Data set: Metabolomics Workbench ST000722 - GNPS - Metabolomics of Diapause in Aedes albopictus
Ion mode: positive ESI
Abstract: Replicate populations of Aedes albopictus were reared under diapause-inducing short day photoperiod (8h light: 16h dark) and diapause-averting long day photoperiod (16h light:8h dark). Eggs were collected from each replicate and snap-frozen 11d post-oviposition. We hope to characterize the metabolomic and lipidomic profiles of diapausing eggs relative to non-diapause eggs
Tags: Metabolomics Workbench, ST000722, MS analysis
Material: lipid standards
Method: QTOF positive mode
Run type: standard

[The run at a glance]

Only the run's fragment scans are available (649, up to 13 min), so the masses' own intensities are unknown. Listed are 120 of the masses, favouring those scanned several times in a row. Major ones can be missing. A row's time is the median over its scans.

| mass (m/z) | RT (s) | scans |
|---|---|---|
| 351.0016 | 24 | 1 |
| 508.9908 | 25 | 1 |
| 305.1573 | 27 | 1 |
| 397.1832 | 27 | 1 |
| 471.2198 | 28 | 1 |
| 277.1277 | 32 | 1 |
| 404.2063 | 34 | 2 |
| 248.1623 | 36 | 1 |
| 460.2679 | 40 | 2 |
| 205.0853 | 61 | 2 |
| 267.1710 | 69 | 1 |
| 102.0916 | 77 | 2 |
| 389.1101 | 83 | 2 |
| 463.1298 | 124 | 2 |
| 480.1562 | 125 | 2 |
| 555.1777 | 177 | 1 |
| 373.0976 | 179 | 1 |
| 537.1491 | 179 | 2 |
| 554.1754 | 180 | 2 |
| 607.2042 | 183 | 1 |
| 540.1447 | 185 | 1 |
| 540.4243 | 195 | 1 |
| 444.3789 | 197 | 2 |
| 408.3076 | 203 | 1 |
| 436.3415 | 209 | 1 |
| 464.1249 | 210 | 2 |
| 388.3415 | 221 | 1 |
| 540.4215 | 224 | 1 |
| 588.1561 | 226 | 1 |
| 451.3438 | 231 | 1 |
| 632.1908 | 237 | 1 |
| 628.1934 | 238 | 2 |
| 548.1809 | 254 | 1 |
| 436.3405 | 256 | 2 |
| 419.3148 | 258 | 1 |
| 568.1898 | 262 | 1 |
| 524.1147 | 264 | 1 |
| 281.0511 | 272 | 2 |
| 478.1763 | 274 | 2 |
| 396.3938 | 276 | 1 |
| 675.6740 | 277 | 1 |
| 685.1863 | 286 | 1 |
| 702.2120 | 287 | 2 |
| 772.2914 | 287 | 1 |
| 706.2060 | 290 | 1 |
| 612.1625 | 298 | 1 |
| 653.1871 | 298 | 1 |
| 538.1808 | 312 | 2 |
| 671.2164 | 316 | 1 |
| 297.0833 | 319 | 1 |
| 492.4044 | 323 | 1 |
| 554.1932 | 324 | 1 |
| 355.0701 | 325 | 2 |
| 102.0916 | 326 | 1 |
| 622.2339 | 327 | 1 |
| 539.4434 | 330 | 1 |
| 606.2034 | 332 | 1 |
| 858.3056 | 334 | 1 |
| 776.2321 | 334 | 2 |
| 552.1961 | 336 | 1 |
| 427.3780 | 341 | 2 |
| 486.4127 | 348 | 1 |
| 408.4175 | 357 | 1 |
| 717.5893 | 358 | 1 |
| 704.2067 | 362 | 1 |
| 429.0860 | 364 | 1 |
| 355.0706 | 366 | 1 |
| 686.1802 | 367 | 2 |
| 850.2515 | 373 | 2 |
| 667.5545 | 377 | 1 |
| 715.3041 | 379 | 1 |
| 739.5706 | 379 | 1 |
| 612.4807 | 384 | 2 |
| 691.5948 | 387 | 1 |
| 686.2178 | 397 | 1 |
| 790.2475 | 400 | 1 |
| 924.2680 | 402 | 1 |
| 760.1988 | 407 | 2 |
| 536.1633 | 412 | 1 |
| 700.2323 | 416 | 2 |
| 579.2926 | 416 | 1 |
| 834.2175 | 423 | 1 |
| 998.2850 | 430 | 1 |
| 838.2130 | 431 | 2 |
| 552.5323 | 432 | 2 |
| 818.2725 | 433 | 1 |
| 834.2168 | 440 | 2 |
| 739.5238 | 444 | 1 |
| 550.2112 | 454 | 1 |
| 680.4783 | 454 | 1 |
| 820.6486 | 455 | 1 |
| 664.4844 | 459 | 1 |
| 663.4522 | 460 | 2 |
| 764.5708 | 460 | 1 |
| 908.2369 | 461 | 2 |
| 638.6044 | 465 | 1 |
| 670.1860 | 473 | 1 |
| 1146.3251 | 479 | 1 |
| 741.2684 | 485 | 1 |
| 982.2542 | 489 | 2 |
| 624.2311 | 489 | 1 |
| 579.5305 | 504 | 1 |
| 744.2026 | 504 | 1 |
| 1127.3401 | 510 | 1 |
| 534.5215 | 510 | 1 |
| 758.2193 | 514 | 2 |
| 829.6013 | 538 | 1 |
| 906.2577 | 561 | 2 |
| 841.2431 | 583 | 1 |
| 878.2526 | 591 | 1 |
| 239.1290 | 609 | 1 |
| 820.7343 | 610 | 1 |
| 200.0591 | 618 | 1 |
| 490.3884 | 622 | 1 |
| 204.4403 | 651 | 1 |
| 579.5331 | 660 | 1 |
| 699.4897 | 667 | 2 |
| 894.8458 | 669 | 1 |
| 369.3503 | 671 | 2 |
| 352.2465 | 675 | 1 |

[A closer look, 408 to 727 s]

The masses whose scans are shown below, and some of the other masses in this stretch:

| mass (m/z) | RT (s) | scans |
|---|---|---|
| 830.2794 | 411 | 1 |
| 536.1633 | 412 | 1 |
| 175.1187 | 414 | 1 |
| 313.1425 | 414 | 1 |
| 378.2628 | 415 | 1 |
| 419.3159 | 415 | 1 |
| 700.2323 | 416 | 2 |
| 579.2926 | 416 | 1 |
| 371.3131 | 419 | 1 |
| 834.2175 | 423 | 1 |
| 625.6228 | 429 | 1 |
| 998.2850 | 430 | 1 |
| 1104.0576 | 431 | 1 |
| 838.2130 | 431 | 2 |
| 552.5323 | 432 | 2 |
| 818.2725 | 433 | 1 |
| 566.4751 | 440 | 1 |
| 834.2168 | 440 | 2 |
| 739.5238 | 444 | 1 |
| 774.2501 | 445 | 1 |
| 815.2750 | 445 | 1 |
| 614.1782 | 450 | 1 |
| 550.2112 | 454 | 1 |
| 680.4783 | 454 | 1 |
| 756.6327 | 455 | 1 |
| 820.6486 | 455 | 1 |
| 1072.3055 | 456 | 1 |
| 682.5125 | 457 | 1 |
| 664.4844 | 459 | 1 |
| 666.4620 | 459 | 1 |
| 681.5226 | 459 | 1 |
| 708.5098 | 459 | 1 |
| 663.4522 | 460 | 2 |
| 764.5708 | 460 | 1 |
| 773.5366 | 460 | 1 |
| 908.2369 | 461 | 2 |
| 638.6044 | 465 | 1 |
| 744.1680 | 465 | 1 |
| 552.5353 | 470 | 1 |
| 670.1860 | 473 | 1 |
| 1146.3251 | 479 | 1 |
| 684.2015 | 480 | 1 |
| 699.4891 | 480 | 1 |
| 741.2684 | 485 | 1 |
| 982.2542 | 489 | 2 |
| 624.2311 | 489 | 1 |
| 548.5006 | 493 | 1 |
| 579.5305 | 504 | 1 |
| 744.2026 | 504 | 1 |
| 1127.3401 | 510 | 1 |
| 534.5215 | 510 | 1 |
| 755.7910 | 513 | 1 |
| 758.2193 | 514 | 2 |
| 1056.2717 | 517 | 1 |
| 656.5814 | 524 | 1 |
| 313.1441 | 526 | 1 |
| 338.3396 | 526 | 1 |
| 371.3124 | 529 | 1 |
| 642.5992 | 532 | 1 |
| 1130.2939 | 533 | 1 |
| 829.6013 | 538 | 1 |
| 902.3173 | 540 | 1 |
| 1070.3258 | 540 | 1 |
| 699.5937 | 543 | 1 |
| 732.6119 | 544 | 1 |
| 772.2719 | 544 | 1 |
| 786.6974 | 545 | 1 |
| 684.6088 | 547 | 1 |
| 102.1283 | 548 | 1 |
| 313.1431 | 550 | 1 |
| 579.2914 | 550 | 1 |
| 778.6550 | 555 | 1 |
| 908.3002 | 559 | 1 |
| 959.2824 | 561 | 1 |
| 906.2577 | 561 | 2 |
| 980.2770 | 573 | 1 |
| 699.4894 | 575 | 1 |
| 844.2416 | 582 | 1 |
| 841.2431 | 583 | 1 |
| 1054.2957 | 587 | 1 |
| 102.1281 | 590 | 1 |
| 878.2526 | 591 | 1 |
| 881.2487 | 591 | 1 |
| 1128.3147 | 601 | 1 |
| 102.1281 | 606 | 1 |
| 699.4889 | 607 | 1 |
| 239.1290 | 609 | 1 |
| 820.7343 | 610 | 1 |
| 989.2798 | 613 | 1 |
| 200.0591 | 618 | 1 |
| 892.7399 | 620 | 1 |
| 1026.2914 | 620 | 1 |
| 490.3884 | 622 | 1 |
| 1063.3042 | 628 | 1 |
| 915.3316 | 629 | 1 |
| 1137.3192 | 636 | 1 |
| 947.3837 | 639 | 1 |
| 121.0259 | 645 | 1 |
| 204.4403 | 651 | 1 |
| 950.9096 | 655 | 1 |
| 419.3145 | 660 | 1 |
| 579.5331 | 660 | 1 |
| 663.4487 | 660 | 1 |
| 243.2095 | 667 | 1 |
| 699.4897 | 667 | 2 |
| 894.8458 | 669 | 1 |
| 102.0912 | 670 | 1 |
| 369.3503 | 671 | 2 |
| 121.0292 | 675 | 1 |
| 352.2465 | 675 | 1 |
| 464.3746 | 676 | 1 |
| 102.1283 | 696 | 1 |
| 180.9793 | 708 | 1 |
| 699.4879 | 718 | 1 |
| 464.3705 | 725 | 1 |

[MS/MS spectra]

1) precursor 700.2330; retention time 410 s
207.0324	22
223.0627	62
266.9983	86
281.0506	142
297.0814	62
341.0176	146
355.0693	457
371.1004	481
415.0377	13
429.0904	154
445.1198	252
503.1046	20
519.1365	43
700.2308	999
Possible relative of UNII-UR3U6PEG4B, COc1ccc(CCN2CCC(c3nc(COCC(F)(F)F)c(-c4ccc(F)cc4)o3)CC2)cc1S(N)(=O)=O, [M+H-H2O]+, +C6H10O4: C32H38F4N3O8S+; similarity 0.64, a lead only.

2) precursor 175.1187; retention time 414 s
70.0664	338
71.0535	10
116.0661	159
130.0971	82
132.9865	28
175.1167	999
Precursor loses CH3NO to 130.0971. By mass alone: 70.0664 C4H8N+. Possible markers: 70.0664 (proline immonium).

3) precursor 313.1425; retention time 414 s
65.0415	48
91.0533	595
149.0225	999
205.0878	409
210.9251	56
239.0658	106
Likely Benzyl butyl phthalate, CCCCOC(=O)c1ccccc1C(=O)OCc1ccccc1 or a close isomer (C19H20O4, [M+H]+). Confidence 0.81.
Annotated peaks:
  91.0533 = C7H7+
  149.0225 = C8H5O3+
Candidates for C19H20O4 [M+H]+, with the chance of each:
  Benzyl butyl phthalate, CCCCOC(=O)c1ccccc1C(=O)OCc1ccccc1 0.45
  not listed 0.55

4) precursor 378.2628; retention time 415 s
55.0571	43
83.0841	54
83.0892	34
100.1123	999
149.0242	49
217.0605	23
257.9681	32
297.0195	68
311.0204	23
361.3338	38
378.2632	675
Formula candidates: C22H36NO4+ 0.69. If C22H36NO4+: assigned ions: 149.0242 C8H5O3+, 100.1123 C6H14N+, 83.0841 C6H11+.

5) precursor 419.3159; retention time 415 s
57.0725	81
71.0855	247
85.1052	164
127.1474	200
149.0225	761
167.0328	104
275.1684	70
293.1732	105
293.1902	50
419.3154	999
Likely Diisononyl phthalate, CC(C)CCCCCCOC(=O)c1ccccc1C(=O)OCCCCCCC(C)C or a close isomer (C26H42O4, [M+H]+). Confidence 0.88. Likely class: Benzene and substituted derivatives.
Annotated peaks:
  71.0855 = C5H11+
  127.1474 = C9H19+
  149.0225 = C8H5O3+
  167.0328 = C8H7O4+
  293.1732 = C17H25O4+
  419.3154 = C26H43O4+ precursor
Candidates for C26H42O4 [M+H]+, with the chance of each:
  Diisononyl phthalate, CC(C)CCCCCCOC(=O)c1ccccc1C(=O)OCCCCCCC(C)C 0.38
  Bis(3,5,5-trimethylhexyl) phthalate, CC(CCOC(=O)c1ccccc1C(=O)OCCC(C)CC(C)(C)C)CC(C)(C)C 0.08
  not listed 0.54

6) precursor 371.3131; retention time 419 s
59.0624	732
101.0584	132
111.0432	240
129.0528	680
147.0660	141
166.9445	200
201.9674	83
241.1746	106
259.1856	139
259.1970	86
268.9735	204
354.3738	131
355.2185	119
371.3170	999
Ion formula probably C22H43O4+. A better scan would help confirm this.

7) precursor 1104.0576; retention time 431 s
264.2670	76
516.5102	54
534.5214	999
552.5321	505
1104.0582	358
Ion formula probably C70H139N2O6+. Some main peaks are unassigned, so the spectrum may be mixed.

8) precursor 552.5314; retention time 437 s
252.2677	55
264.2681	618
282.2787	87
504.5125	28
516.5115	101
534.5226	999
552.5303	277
[M+H]+ of Cer 18:1;O2/17:0, C35H69NO3 (rule-based lipid annotation).
Annotated peaks:
  252.2677 = C17H34N+
  264.2681 = C18H34N+
  282.2787 = C18H36NO+
  516.5115 = C35H66NO+ loss of 2 H2O
  534.5226 = C35H68NO2+ loss of H2O
  552.5303 = C35H70NO3+ precursor

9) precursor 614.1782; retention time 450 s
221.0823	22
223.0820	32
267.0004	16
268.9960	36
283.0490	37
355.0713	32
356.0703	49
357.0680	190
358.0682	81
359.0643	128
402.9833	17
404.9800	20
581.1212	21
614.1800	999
Formula candidates: C29H32N3O10S+ 0.09.

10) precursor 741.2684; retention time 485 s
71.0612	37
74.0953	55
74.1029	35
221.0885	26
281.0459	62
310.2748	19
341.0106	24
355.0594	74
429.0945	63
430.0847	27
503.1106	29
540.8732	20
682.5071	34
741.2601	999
By mass alone: 74.0953 C4H12N+, 71.0612 C3H7N2+.

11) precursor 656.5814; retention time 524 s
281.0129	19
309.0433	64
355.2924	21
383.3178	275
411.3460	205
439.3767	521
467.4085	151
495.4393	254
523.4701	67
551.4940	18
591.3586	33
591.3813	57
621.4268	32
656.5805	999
[M+NH4]+ of TG 36:0, C39H74O6 (rule-based lipid annotation).
Annotated peaks:
  383.3178 = C23H43O4+
  411.3460 = C25H47O4+
  439.3767 = C27H51O4+
  467.4085 = C29H55O4+
  495.4393 = C31H59O4+
  523.4701 = C33H63O4+
  656.5805 = C39H78NO6+ precursor

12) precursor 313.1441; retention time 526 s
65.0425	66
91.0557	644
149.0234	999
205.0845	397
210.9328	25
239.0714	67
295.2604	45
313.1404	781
Likely Benzyl butyl phthalate, CCCCOC(=O)c1ccccc1C(=O)OCc1ccccc1 or a close isomer (C19H20O4, [M+H]+). Confidence 0.81.
Annotated peaks:
  149.0234 = C8H5O3+
  205.0845 = C12H13O3+
  239.0714 = C15H11O3+ loss of C4H10O
  313.1404 = C19H21O4+ precursor
Candidates for C19H20O4 [M+H]+, with the chance of each:
  Benzyl butyl phthalate, CCCCOC(=O)c1ccccc1C(=O)OCc1ccccc1 0.45
  not listed 0.55

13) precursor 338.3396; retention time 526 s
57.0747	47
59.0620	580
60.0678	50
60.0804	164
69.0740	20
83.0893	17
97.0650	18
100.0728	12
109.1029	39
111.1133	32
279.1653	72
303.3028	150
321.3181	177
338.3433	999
Ion formula probably C22H44NO+. This spectrum alone may not be enough to confirm it.

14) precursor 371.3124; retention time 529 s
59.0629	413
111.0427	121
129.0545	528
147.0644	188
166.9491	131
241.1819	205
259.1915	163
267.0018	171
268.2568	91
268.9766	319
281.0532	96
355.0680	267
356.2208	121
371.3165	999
No annotation.

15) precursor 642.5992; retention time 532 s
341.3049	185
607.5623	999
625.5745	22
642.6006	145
Ion formula probably C39H80NO5+.
Annotated peaks:
  341.3049 = C21H41O3+
  607.5623 = C39H75O4+ loss of H2O + NH3
  642.6006 = C39H80NO5+ precursor

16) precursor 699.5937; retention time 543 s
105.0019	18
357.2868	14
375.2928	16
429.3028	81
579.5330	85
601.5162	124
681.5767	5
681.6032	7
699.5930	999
Likely inorganic or metal-containing ion. Confidence 0.80.

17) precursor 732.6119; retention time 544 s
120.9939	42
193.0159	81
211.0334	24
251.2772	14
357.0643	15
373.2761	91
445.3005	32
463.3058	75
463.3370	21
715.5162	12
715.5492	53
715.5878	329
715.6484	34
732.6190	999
Ion C42H86NO6S+, likely [M+NH4]+ of C42H82O6S; structure open. Confidence 0.72.
Annotated peaks:
  120.9939 = C3H5O3S+
  193.0159 = C6H9O5S+
  463.3058 = C24H47O6S+
  715.5878 = C42H83O6S+ loss of NH3
  732.6190 = C42H86NO6S+ precursor
Candidates for C42H82O6S [M+NH4]+, with the chance of each:
  octadecyl 3-(3-octadecoxy-3-oxopropyl)sulfonylpropanoate, CCCCCCCCCCCCCCCCCCOC(=O)CCS(=O)(=O)CCC(=O)OCCCCCCCCCCCCCCCCCC 0.36
  CC(C)CCCCCCCCCCCCCCCOC(=O)CCS(=O)(=O)CCC(=O)OCCCCCCCCCCCCCCCC(C)C (in silico) 0.06
  not listed 0.58

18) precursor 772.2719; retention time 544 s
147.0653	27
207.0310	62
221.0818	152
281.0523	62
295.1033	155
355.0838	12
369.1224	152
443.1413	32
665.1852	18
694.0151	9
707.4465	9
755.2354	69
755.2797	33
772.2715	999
Likely siloxane background ion. Confidence 0.95.

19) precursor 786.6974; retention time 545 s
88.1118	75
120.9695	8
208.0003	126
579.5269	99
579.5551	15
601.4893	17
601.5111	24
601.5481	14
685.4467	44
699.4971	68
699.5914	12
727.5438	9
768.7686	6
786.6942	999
Ion formula probably C50H92NO5+. A better scan would help confirm this.

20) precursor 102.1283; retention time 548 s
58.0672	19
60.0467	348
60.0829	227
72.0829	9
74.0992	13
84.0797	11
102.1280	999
Ion formula probably C6H16N+.

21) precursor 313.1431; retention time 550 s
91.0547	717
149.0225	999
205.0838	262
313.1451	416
Likely Benzyl butyl phthalate, CCCCOC(=O)c1ccccc1C(=O)OCc1ccccc1 or a close isomer (C19H20O4, [M+H]+). Confidence 0.81.
Annotated peaks:
  91.0547 = C7H7+
  149.0225 = C8H5O3+
  205.0838 = C12H13O3+
  313.1451 = C19H21O4+ precursor
Candidates for C19H20O4 [M+H]+, with the chance of each:
  Benzyl butyl phthalate, CCCCOC(=O)c1ccccc1C(=O)OCc1ccccc1 0.45
  not listed 0.55

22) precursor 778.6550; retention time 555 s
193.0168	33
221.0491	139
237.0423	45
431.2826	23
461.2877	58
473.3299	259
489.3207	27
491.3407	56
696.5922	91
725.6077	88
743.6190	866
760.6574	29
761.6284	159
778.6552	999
Precursor loses NH3 to 761.6284, H2O + NH3 to 743.6190.

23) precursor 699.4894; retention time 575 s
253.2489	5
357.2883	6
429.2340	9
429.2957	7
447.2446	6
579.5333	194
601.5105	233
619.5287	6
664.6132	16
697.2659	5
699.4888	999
Ion C37H73NaO8P+, likely [M+Na]+ of C37H73O8P; structure open. Confidence 0.80. Likely class: Glycerophospholipids.
Annotated peaks:
  579.5333 = C35H72NaO4+
  601.5105 = C37H70NaO4+ loss of H3PO4
  699.4888 = C37H73NaO8P+ precursor

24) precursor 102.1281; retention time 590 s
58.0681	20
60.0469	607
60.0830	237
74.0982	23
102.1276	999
Ion formula probably C6H16N+.

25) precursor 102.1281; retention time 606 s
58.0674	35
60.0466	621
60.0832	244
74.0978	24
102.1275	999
Ion formula probably C6H16N+.

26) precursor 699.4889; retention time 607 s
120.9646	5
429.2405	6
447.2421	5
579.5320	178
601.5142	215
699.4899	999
Ion C37H73NaO8P+, likely [M+Na]+ of C37H73O8P; structure open. Confidence 0.80.
Annotated peaks:
  579.5320 = C35H72NaO4+
  601.5142 = C37H70NaO4+ loss of H3PO4
  699.4899 = C37H73NaO8P+ precursor

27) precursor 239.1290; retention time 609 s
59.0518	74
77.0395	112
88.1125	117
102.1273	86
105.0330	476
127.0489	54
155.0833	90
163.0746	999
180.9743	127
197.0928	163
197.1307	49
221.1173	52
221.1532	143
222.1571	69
By mass alone: 88.1125 C5H14N+, 77.0395 C6H5+.

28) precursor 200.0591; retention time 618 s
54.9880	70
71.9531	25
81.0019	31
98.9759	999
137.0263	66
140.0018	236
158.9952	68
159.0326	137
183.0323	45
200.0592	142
Probably not a sample metabolite as such: calcium adduct ion, CaC7H14NO3+. Confidence 0.58.

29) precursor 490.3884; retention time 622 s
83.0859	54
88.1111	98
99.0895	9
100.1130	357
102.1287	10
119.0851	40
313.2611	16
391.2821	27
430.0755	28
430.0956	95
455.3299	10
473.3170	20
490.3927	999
Ion C30H52NO4+, likely [M+H]+ of C30H51NO4; structure open. Confidence 0.83.
Annotated peaks:
  83.0859 = C6H11+
  88.1111 = C5H14N+
  100.1130 = C6H14N+
  119.0851 = C9H11+
  391.2821 = C24H39O4+ loss of C6H13N
  490.3927 = C30H52NO4+ precursor

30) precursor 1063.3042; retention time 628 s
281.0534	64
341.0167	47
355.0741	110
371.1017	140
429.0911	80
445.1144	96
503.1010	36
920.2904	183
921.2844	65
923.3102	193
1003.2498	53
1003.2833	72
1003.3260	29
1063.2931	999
Likely siloxane background ion. A better scan would help confirm this. Confidence 0.93.

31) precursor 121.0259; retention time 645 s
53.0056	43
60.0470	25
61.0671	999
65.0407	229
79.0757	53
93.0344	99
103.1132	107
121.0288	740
Ion C7H5O2+, likely [M+H]+ of C7H4O2; structure open. Some main peaks are unassigned, so the spectrum may be mixed.

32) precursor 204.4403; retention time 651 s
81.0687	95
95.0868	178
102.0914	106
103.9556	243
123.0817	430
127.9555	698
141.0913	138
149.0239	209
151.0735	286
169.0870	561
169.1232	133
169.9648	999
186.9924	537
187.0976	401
No annotation.

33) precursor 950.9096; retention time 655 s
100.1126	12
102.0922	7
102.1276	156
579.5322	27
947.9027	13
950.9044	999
Ion formula probably C60H120NO6+. Confidence 0.77.
Annotated peaks:
  579.5322 = C37H71O4+
  950.9044 = C60H120NO6+ precursor

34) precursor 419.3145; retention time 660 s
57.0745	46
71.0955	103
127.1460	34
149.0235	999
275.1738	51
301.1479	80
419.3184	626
Likely Diisononyl phthalate, CC(C)CCCCCCOC(=O)c1ccccc1C(=O)OCCCCCCC(C)C or a close isomer (C26H42O4, [M+H]+). Confidence 0.70. Likely class: Benzene and substituted derivatives.
Annotated peaks:
  149.0235 = C8H5O3+
  419.3184 = C26H43O4+ precursor
Candidates for C26H42O4 [M+H]+, with the chance of each:
  Diisononyl phthalate, CC(C)CCCCCCOC(=O)c1ccccc1C(=O)OCCCCCCC(C)C 0.29
  1-O-heptyl 2-O-(9-methyldecyl) benzene-1,2-dicarboxylate, CCCCCCCOC(=O)c1ccccc1C(=O)OCCCCCCCCC(C)C 0.04
  1-O-dodecyl 2-O-(4-methylpentyl) benzene-1,2-dicarboxylate, CCCCCCCCCCCCOC(=O)c1ccccc1C(=O)OCCCC(C)C 0.04
  Octyl decyl phthalate, CCCCCCCCCCOC(=O)c1ccccc1C(=O)OCCCCCCCC 0.03
  Dinonyl phthalate, CCCCCCCCCOC(=O)c1ccccc1C(=O)OCCCCCCCCC 0.03
  not listed 0.57

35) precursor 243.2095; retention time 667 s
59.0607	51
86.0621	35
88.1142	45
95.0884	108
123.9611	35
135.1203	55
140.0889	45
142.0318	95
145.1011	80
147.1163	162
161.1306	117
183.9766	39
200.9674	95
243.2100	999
By mass alone: 145.1011 C11H13+.

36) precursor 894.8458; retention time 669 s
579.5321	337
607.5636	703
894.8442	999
Ion C56H112NO6+, likely [M+NH4]+ of C56H108O6; structure open. Confidence 0.85.
Annotated peaks:
  579.5321 = C37H71O4+
  607.5636 = C39H75O4+
  894.8442 = C56H112NO6+ precursor

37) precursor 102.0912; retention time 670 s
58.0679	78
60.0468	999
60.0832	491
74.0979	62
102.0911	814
Ion formula probably C5H12NO+.

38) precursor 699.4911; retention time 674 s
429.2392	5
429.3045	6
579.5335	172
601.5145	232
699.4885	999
Ion C37H73NaO8P+, likely [M+Na]+ of C37H73O8P; structure open. Confidence 0.80.
Annotated peaks:
  579.5335 = C35H72NaO4+
  601.5145 = C37H70NaO4+ loss of H3PO4
  699.4885 = C37H73NaO8P+ precursor

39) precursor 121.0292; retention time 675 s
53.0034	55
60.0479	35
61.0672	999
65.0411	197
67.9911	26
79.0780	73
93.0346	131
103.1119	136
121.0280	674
The ion is C7H5O2+. Some main peaks are unassigned, so the spectrum may be mixed.

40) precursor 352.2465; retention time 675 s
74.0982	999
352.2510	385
The ion is C20H34NO4+. A better scan would help confirm this.

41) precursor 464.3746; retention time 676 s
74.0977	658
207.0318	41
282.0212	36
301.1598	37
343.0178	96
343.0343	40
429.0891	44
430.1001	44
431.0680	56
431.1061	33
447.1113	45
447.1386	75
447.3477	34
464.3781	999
Formula candidates: C28H50NO4+ 0.13. By mass alone: 74.0977 C4H12N+.

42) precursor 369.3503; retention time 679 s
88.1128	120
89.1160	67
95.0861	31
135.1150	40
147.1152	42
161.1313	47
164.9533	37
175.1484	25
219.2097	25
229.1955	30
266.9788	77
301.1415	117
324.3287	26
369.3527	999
The ion is C27H45+.

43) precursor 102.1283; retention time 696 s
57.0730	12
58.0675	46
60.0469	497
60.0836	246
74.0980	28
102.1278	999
Ion formula probably C6H16N+.

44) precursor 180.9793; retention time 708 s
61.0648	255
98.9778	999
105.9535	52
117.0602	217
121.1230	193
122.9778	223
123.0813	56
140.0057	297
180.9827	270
No annotation.

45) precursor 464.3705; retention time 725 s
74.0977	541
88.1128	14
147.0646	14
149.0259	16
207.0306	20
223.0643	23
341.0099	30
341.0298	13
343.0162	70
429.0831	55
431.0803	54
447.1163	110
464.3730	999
Ion formula probably C28H50NO4+. Confidence 0.76.
Annotated peaks:
  74.0977 = C4H12N+
  464.3730 = C28H50NO4+ precursor

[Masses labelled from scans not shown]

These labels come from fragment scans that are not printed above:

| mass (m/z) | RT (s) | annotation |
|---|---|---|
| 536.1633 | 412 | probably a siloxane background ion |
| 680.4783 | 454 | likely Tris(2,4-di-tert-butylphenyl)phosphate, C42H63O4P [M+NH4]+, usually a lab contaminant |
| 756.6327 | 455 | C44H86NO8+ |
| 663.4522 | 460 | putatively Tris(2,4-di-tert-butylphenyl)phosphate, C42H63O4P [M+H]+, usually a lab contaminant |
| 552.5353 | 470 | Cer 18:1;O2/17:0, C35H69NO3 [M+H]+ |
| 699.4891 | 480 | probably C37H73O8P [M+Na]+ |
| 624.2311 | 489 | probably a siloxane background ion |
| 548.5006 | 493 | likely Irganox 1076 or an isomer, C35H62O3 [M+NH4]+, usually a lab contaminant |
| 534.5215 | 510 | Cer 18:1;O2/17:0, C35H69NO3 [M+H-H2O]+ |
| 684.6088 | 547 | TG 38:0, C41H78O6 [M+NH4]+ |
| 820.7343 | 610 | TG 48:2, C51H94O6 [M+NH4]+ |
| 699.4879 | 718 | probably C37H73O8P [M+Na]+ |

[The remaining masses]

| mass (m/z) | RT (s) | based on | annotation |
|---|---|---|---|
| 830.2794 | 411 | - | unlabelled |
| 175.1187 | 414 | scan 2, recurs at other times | unlabelled (perhaps background, or a peak's tail) |
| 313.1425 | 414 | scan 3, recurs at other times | likely Benzyl butyl phthalate or an isomer, C19H20O4 [M+H]+, usually a lab contaminant (perhaps background, or a peak's tail) |
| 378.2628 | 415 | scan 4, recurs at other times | unlabelled (perhaps background, or a peak's tail) |
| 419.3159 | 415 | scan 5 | likely Diisononyl phthalate or an isomer, C26H42O4 [M+H]+, usually a lab contaminant |
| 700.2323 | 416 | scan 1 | unlabelled |
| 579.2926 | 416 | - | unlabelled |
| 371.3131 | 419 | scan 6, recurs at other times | tentatively C22H43O4+ (perhaps background, or a peak's tail) |
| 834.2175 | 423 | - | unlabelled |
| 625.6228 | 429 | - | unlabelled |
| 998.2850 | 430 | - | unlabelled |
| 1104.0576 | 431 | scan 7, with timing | probably [2M+H]+ of the molecule that gives 552.5323 (Cer 18:1;O2/17:0) |
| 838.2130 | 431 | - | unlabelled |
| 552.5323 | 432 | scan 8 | Cer 18:1;O2/17:0, C35H69NO3 [M+H]+ |
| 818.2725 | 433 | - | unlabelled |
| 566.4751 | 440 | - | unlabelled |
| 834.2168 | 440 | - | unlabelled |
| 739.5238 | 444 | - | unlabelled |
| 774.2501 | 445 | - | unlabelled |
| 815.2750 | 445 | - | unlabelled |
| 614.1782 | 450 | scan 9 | unlabelled |
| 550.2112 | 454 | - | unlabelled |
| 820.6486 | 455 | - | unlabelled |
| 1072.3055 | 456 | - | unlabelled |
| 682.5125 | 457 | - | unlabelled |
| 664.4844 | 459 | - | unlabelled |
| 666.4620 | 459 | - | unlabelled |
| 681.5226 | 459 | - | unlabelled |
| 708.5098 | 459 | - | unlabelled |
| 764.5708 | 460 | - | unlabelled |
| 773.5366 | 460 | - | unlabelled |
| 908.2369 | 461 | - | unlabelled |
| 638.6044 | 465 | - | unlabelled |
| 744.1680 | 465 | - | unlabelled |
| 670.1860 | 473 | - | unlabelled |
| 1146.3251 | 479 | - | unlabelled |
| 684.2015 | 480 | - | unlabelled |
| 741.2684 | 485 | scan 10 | unlabelled |
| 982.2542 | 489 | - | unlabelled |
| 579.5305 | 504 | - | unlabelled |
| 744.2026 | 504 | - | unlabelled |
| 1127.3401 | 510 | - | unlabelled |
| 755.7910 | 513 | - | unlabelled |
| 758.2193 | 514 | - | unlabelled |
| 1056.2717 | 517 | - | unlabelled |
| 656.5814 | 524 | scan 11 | TG 36:0, C39H74O6 [M+NH4]+ |
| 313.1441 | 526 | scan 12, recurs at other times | likely Benzyl butyl phthalate or an isomer, C19H20O4 [M+H]+, usually a lab contaminant (perhaps background, or a peak's tail) |
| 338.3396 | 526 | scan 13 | tentatively C22H44NO+ |
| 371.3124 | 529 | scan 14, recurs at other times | unlabelled (perhaps background, or a peak's tail) |
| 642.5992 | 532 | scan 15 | tentatively C39H80NO5+ |
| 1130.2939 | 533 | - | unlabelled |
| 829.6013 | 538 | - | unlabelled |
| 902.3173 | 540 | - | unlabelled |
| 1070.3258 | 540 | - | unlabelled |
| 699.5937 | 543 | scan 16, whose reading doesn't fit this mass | unlabelled |
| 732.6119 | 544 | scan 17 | probably C42H82O6S [M+NH4]+ |
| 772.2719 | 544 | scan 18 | probably a siloxane background ion |
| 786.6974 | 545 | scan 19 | tentatively C50H92NO5+ |
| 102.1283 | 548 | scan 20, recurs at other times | tentatively C6H16N+ (perhaps background, or a peak's tail) |
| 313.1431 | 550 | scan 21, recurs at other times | likely Benzyl butyl phthalate or an isomer, C19H20O4 [M+H]+, usually a lab contaminant (perhaps background, or a peak's tail) |
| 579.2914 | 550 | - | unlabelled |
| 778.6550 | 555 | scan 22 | unlabelled |
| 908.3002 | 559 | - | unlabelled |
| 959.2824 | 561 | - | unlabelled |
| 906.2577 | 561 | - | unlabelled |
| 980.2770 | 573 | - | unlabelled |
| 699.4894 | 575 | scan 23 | probably C37H73O8P [M+Na]+ |
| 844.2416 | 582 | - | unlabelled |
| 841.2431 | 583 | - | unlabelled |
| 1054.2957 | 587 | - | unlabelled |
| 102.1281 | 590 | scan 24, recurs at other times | tentatively C6H16N+ (perhaps background, or a peak's tail) |
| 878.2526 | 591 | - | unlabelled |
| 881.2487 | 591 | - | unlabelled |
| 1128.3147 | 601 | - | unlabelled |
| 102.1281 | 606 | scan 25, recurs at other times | tentatively C6H16N+ (perhaps background, or a peak's tail) |
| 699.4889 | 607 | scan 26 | probably C37H73O8P [M+Na]+ |
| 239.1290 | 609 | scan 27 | unlabelled |
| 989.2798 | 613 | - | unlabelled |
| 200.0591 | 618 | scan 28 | probably a calcium adduct ion |
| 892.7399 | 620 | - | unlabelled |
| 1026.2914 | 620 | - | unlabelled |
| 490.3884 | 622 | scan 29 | probably C30H51NO4 [M+H]+ |
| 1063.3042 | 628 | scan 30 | probably a siloxane background ion |
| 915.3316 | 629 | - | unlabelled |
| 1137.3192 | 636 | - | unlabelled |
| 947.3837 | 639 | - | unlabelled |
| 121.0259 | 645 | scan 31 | probably C7H4O2 [M+H]+ (the spectrum may be mixed) |
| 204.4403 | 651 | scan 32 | unlabelled |
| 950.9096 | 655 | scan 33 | tentatively C60H120NO6+ |
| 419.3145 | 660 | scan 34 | likely Diisononyl phthalate or an isomer, C26H42O4 [M+H]+, usually a lab contaminant |
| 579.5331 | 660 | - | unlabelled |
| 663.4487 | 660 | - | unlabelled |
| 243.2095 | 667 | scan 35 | unlabelled |
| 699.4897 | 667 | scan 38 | probably C37H73O8P [M+Na]+ |
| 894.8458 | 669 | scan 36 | probably C56H108O6 [M+NH4]+ |
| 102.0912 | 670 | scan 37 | tentatively C5H12NO+ |
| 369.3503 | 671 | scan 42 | probably C27H45+ |
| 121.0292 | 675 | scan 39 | probably C7H5O2+ (the spectrum may be mixed) |
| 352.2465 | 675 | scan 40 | probably C20H34NO4+ |
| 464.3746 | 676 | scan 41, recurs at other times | unlabelled (perhaps background, or a peak's tail) |
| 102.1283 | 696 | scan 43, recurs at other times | tentatively C6H16N+ (perhaps background, or a peak's tail) |
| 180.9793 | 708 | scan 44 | unlabelled |
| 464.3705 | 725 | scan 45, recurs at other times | tentatively C28H50NO4+ (perhaps background, or a peak's tail) |

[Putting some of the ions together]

- At 432 s, 2 masses probably come from one molecule, Cer 18:1;O2/17:0 (C35H69NO3): 552.5323 [M+H]+ and 1104.0576 [2M+H]+.